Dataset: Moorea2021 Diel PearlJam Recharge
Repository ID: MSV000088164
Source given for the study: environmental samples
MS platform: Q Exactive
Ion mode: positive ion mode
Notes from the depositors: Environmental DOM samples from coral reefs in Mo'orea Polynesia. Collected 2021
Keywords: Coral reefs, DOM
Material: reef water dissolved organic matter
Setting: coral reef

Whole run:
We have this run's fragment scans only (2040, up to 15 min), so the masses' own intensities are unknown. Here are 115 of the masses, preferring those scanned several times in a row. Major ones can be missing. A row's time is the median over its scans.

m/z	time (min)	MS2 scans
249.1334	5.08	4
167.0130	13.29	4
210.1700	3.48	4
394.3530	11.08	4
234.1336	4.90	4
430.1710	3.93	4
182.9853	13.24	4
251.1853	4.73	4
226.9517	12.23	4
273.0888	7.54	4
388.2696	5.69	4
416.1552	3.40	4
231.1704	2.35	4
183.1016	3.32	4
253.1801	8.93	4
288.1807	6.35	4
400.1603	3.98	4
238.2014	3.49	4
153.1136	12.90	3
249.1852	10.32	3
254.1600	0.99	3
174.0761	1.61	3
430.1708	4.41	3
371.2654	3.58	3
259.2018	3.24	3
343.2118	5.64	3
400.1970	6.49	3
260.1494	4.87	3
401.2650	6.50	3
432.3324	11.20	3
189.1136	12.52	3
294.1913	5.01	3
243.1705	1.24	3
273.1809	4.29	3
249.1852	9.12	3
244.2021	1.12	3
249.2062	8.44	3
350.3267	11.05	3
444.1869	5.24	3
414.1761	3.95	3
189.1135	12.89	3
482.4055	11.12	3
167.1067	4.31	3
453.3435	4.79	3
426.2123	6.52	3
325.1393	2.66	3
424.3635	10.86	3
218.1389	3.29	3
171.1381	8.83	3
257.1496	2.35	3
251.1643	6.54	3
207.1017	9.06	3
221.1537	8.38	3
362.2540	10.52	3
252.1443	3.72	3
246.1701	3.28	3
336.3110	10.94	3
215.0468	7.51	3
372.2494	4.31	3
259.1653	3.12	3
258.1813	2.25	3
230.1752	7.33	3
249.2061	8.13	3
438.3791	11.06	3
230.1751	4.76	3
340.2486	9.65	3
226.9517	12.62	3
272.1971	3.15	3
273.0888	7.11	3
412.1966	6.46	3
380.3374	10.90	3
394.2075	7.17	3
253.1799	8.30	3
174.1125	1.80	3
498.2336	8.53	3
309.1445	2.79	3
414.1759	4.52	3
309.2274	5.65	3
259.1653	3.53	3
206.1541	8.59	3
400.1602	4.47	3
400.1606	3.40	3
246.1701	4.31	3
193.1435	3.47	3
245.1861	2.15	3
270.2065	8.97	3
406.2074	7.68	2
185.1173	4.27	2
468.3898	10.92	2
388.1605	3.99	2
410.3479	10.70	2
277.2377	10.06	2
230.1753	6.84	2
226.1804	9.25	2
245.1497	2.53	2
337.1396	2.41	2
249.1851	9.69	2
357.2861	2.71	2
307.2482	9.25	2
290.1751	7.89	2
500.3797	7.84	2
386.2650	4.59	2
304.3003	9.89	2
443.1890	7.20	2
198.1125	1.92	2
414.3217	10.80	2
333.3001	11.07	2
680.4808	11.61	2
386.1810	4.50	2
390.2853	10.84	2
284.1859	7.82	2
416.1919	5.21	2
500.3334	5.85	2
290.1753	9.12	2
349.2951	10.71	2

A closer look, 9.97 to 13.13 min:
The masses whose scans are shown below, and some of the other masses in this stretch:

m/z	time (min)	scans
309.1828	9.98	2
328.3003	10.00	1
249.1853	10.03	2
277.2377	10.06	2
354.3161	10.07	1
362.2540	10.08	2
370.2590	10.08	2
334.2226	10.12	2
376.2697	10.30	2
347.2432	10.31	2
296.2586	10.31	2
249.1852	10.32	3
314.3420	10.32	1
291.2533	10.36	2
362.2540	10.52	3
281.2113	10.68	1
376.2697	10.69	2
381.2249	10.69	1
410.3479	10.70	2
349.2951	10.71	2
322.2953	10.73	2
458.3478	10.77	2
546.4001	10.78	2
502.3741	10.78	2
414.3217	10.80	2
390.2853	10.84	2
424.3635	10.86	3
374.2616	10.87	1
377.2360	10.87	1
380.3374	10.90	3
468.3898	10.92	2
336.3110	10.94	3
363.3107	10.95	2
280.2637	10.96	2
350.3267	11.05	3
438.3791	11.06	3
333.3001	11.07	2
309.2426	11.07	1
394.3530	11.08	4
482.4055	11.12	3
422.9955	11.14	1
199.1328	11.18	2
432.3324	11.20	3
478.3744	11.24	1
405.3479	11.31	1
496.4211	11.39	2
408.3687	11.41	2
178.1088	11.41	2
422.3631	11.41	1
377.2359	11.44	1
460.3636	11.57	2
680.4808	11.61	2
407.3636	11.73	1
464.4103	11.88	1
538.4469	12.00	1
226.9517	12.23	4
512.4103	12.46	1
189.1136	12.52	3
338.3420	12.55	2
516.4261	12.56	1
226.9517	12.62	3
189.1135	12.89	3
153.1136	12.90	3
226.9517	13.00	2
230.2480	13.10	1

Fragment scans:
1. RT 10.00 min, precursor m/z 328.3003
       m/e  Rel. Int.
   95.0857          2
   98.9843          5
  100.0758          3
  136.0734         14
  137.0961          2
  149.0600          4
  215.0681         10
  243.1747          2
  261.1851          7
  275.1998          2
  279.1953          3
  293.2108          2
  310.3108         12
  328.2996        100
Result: Small ions: 100.0758 C5H10NO+, 95.0857 C7H11+.

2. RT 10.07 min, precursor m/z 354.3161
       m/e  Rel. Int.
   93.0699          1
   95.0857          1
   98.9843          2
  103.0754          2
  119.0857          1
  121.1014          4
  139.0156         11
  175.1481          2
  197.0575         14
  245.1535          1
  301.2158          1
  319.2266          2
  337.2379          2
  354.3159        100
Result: Small ions: 121.1014 C9H13+, 119.0857 C9H11+, 103.0754 C5H11O2+, 95.0857 C7H11+, 93.0699 C7H9+.

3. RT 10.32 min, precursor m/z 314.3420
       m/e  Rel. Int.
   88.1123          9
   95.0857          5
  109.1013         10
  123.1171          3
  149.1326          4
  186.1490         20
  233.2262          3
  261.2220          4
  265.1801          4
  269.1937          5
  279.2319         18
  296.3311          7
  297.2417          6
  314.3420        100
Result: Best ion formula, uncertain: C20H44NO+.

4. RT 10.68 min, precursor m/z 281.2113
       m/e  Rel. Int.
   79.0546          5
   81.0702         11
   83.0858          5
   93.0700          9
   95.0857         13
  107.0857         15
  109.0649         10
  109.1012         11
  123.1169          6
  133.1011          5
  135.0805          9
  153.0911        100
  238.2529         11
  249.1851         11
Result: Composition C17H29O3+; not identified further.
Peak assignments: 79.0546: C6H7+; 81.0702: C6H9+; 83.0858: C6H11+; 93.0700: C7H9+; 95.0857: C7H11+; 107.0857: C8H11+; 109.0649: C7H9O+; 109.1012: C8H13+; 123.1169: C9H15+; 133.1011: C10H13+; 135.0805: C9H11O+; 153.0911: C9H13O2+; 249.1851: C16H25O2+ loss of CH4O

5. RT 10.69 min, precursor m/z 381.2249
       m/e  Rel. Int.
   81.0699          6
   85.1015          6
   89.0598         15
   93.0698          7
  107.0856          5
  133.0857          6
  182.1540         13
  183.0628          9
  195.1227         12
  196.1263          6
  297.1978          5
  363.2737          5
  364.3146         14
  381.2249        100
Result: C19H34NaO6+; most likely C19H34O6 as [M+Na]+. No structure assigned. Class: Fatty Acyls. Another ion of the same compound would help confirm this.
Peak assignments: 81.0699: C6H9+; 85.1015: C6H13+; 89.0598: C4H9O2+; 93.0698: C7H9+; 107.0856: C8H11+; 133.0857: C6H13O3+; 183.0628: C7H12NaO4+; 195.1227: C8H19O5+; 381.2249: C19H34NaO6+ (precursor)

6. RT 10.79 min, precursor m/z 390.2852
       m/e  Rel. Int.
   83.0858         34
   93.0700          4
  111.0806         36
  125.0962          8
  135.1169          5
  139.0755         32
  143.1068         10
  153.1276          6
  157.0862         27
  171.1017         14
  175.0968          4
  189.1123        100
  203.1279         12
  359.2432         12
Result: Composition C20H40NO6+; not identified further.
Peak assignments: 83.0858: C6H11+; 111.0806: C7H11O+; 125.0962: C8H13O+; 135.1169: C10H15+; 139.0755: C8H11O2+; 143.1068: C8H15O2+; 153.1276: C10H17O+; 157.0862: C8H13O3+; 171.1017: C9H15O3+; 175.0968: C8H15O4+; 189.1123: C9H17O4+; 203.1279: C10H19O4+; 359.2432: C19H35O6+ loss of CH5N

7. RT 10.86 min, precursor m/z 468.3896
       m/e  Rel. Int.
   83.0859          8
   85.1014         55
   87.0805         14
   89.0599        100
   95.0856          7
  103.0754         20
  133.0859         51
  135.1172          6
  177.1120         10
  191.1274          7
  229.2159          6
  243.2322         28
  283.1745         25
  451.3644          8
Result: C24H54NO7+; most likely C24H50O7 as [M+NH4]+. No structure assigned. Class: Organooxygen compounds.
Peak assignments: 83.0859: C6H11+; 85.1014: C6H13+; 87.0805: C5H11O+; 95.0856: C7H11+; 103.0754: C5H11O2+; 135.1172: C10H15+; 191.1274: C9H19O4+; 229.2159: C14H29O2+; 243.2322: C15H31O2+; 283.1745: C12H27O7+; 451.3644: C24H51O7+ loss of NH3

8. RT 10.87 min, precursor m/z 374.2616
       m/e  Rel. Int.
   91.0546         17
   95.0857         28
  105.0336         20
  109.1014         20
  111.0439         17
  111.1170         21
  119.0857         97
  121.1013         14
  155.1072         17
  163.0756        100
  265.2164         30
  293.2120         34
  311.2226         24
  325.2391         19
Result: C20H37O6+; most likely C20H36O6 as [M+H]+. No structure assigned. The selected precursor is its M+1 isotope peak.

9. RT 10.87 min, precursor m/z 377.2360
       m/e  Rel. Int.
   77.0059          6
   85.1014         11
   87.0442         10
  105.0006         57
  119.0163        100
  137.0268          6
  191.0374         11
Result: C19H37O5S+; most likely C19H36O5S as [M+H]+. No structure assigned. Class: Carboxylic acids and derivatives.
Peak assignments: 77.0059: C2H5OS+; 85.1014: C6H13+; 87.0442: C4H7O2+; 105.0006: C3H5O2S+; 119.0163: C4H7O2S+; 137.0268: C4H9O3S+; 191.0374: C7H11O4S+

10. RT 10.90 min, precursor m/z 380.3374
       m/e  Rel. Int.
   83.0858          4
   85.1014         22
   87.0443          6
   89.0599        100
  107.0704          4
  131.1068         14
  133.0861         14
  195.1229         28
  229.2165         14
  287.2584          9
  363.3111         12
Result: 3,6,9,12-Tetraoxatetracosan-1-ol, CCCCCCCCCCCCOCCOCCOCCOCCO or a close isomer (C20H42O5, [M+NH4]+). Class: Organooxygen compounds.
Peak assignments: 83.0858: C6H11+; 85.1014: C6H13+; 87.0443: C4H7O2+; 131.1068: C7H15O2+; 195.1229: C8H19O5+; 287.2584: C17H35O3+; 363.3111: C20H43O5+ loss of NH3
Ranked candidates for C20H42O5 [M+NH4]+: 0.33 3,6,9,12-Tetraoxatetracosan-1-ol, CCCCCCCCCCCCOCCOCCOCCOCCO; 0.07 CCCCCCCCCCOCCOCCOCC(C)OCC(C)O (in silico); 0.60 none of these

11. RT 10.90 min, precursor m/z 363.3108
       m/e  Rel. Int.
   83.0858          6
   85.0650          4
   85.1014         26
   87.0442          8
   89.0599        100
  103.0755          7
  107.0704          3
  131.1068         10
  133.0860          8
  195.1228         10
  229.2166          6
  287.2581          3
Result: Appears at about the same time as scan 10, and the two masses fit one molecule, C20H42O5, as [M+NH4]+ there and [M+H]+ here. That would make the ion C20H43O5+.
Peak assignments: 83.0858: C6H11+; 85.1014: C6H13+; 87.0442: C4H7O2+; 103.0755: C5H11O2+; 131.1068: C7H15O2+; 195.1228: C8H19O5+; 229.2166: C14H29O2+

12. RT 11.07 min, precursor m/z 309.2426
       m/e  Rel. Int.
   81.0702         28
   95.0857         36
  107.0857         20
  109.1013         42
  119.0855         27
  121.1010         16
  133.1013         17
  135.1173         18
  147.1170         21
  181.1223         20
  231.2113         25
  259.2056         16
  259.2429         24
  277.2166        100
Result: Tentatively the lipid FA 18:3;O methyl ester (C19H32O3, [M+H]+).
Peak assignments: 81.0702: C6H9+; 95.0857: C7H11+; 107.0857: C8H11+; 109.1013: C8H13+; 119.0855: C9H11+; 121.1010: C9H13+; 133.1013: C10H13+; 135.1173: C10H15+; 147.1170: C11H15+; 181.1223: C11H17O2+; 231.2113: C17H27+ loss of C2H6O3; 259.2056: C18H27O+; 277.2166: C18H29O2+ loss of CH4O

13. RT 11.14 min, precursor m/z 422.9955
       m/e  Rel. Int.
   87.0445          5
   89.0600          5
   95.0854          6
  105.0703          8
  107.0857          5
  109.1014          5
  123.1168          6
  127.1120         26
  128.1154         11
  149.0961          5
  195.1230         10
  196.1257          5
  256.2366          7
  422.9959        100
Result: Small ions: 149.0961 C10H13O+, 127.1120 C8H15O+, 123.1168 C9H15+, 109.1014 C8H13+, 107.0857 C8H11+, 105.0703 C8H9+, 95.0854 C7H11+, 89.0600 C4H9O2+, 87.0445 C4H7O2+. Commonly read as 89.0600 (polyethylene glycol unit), though other structures fit.

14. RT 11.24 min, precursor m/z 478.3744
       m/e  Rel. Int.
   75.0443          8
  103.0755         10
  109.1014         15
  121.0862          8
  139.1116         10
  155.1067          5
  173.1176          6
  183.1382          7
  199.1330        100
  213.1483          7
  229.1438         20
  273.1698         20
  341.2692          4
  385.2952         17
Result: C25H52NO7+; most likely C25H48O7 as [M+NH4]+. No structure assigned.
Peak assignments: 75.0443: C3H7O2+; 103.0755: C5H11O2+; 109.1014: C8H13+; 121.0862: C5H13O3+; 139.1116: C9H15O+; 155.1067: C9H15O2+; 173.1176: C9H17O3+; 183.1382: C11H19O2+; 199.1330: C11H19O3+; 213.1483: C12H21O3+; 229.1438: C12H21O4+; 385.2952: C22H41O5+

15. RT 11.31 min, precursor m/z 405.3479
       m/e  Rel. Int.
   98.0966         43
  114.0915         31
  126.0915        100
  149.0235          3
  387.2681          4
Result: Best ion formula, uncertain: C25H45N2O2+. Another ion of the same compound would help confirm this.
Peak assignments: 98.0966: C6H12N+; 114.0915: C6H12NO+; 126.0915: C7H12NO+

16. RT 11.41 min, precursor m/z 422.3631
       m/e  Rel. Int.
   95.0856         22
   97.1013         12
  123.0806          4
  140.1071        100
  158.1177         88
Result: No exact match. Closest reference: FA 18:1 amide of gamma-aminobutyric acid ([M+H]+ 368.3159), shifted by +54.0470 (+C4H6). Ion C26H48NO3+, neutral C26H47NO3. The scaffold is a hypothesis.
Peak assignments: 95.0856: C7H11+; 97.1013: C7H13+; 123.0806: C8H11O+; 140.1071: C8H14NO+; 158.1177: C8H16NO2+

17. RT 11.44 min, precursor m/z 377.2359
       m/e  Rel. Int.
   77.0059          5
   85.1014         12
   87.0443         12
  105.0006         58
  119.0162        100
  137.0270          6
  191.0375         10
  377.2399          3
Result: C19H37O5S+; most likely C19H36O5S as [M+H]+. No structure assigned. Class: Carboxylic acids and derivatives.
Peak assignments: 77.0059: C2H5OS+; 85.1014: C6H13+; 87.0443: C4H7O2+; 105.0006: C3H5O2S+; 119.0162: C4H7O2S+; 137.0270: C4H9O3S+; 191.0375: C7H11O4S+; 377.2399: C19H37O5S+ (precursor)

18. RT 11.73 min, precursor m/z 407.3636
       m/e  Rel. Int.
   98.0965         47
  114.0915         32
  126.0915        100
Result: Composition C25H47N2O2+; not identified further.
Peak assignments: 98.0965: C6H12N+; 114.0915: C6H12NO+; 126.0915: C7H12NO+

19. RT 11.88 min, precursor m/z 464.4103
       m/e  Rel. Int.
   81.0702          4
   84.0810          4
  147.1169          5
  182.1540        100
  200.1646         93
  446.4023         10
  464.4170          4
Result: Composition C29H54NO3+; not identified further.
Peak assignments: 81.0702: C6H9+; 147.1169: C11H15+; 182.1540: C11H20NO+; 200.1646: C11H22NO2+

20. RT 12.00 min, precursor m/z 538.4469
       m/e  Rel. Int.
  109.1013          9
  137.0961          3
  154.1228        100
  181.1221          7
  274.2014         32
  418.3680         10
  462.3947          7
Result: Composition C32H60NO5+; not identified further.
Peak assignments: 109.1013: C8H13+; 154.1228: C9H16NO+; 181.1221: C11H17O2+; 274.2014: C14H28NO4+; 418.3680: C27H48NO2+; 462.3947: C29H52NO3+ loss of C3H8O2

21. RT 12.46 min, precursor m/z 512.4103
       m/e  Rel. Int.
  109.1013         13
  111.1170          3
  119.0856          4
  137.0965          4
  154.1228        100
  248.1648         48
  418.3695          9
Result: Composition C33H54NO3+; not identified further.
Peak assignments: 109.1013: C8H13+; 154.1228: C9H16NO+; 248.1648: C15H22NO2+; 418.3695: C27H48NO2+ loss of C6H6O

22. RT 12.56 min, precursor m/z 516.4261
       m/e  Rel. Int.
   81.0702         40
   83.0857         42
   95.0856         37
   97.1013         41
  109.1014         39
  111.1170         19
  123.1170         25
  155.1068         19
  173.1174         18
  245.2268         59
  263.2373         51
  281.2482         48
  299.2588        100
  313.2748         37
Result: C29H58NO6+; most likely C29H54O6 as [M+NH4]+. No structure assigned.
Peak assignments: 81.0702: C6H9+; 83.0857: C6H11+; 95.0856: C7H11+; 97.1013: C7H13+; 109.1014: C8H13+; 111.1170: C8H15+; 123.1170: C9H15+; 155.1068: C9H15O2+; 173.1174: C9H17O3+; 245.2268: C18H29+; 263.2373: C18H31O+; 281.2482: C18H33O2+; 299.2588: C18H35O3+; 313.2748: C19H37O3+

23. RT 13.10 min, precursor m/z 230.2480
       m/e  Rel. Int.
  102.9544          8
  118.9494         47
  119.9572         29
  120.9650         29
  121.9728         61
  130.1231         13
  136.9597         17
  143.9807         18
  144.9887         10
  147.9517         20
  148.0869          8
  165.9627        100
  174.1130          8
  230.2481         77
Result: Best ion formula, uncertain: C14H32NO+. The call may need more than this one scan. Much of the strong signal is not assigned to this ion.

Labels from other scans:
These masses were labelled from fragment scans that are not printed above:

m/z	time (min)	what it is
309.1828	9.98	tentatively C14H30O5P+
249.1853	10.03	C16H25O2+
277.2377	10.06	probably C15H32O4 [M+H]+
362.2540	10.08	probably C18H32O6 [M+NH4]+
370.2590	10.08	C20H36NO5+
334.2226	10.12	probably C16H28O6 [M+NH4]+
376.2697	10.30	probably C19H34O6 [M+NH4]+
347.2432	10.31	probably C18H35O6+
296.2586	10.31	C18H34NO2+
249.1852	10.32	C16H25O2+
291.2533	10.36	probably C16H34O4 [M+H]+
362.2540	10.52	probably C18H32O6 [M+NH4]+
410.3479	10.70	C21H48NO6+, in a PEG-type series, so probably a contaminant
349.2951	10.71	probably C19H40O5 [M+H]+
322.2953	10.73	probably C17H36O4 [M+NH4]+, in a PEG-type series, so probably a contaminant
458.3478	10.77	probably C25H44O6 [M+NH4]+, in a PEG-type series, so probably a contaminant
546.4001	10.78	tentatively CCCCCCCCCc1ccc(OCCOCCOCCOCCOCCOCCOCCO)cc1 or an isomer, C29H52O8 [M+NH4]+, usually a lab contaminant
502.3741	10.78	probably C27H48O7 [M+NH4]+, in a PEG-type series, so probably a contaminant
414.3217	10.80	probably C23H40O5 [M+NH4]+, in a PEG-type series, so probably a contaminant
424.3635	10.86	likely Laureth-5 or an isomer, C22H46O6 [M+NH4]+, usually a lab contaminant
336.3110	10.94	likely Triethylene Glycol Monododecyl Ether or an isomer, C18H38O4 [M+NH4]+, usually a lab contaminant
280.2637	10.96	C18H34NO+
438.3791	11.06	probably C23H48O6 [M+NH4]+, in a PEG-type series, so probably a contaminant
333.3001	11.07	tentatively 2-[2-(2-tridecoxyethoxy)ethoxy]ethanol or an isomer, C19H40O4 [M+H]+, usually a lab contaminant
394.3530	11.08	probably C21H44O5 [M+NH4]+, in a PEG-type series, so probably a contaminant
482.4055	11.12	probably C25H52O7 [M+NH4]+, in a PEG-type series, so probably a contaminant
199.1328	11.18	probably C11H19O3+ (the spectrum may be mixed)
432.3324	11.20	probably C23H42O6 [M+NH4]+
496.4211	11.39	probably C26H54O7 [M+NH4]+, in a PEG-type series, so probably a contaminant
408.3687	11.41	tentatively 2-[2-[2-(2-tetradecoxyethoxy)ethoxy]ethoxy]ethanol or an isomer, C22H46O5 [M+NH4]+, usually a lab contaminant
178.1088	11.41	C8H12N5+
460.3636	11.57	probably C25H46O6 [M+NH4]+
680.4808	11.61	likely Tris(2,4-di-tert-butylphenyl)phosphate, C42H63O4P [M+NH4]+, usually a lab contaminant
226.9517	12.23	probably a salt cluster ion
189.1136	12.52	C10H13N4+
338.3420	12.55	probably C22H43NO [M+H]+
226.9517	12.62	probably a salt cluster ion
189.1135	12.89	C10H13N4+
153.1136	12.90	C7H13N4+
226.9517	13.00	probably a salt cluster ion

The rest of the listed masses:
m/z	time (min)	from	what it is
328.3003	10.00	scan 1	no label
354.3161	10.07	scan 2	no label
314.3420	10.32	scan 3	tentatively C20H44NO+
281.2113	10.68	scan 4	C17H29O3+
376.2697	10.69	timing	probably [M+NH4]+ of the molecule that gives 381.2249 (C19H34O6)
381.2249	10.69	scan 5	probably C19H34O6 [M+Na]+
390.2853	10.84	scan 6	C20H40NO6+
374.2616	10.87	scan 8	perhaps an isotope peak of C20H37O6+
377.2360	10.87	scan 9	probably C19H36O5S [M+H]+
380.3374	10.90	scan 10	3,6,9,12-Tetraoxatetracosan-1-ol or an isomer, C20H42O5 [M+NH4]+, usually a lab contaminant
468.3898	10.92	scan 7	probably C24H50O7 [M+NH4]+, in a PEG-type series, so probably a contaminant
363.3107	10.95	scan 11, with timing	probably [M+H]+ of the molecule that gives 380.3374 (3,6,9,12-Tetraoxatetracosan-1-ol or an isomer), usually a lab contaminant
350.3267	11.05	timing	probably [M+NH4]+ of the molecule that gives 333.3001 (tentatively 2-[2-(2-tridecoxyethoxy)ethoxy]ethanol or an isomer), usually a lab contaminant
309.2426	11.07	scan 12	tentatively FA 18:3;O methyl ester, C19H32O3 [M+H]+
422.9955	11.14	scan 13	no label
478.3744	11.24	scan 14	probably C25H48O7 [M+NH4]+
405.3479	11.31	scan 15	tentatively C25H45N2O2+
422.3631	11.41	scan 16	probably C26H47NO3 [M+H]+
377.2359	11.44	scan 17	probably C19H36O5S [M+H]+
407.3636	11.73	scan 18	C25H47N2O2+
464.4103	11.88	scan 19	C29H54NO3+
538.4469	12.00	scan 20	C32H60NO5+
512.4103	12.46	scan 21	C33H54NO3+
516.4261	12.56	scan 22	probably C29H54O6 [M+NH4]+
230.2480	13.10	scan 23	tentatively C14H32NO+ (the spectrum may be mixed)

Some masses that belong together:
- At 10.69 min, 2 masses probably come from one molecule, C19H34O6: 381.2249 [M+Na]+ and 376.2697 [M+NH4]+.
- At 10.90 min, 2 masses probably come from one molecule, 3,6,9,12-Tetraoxatetracosan-1-ol or an isomer (C20H42O5), usually a lab contaminant: 380.3374 [M+NH4]+ and 363.3107 [M+H]+.
- At 11.07 min, 2 masses probably come from one molecule, tentatively 2-[2-(2-tridecoxyethoxy)ethoxy]ethanol or an isomer (C19H40O4), usually a lab contaminant: 333.3001 [M+H]+ and 350.3267 [M+NH4]+.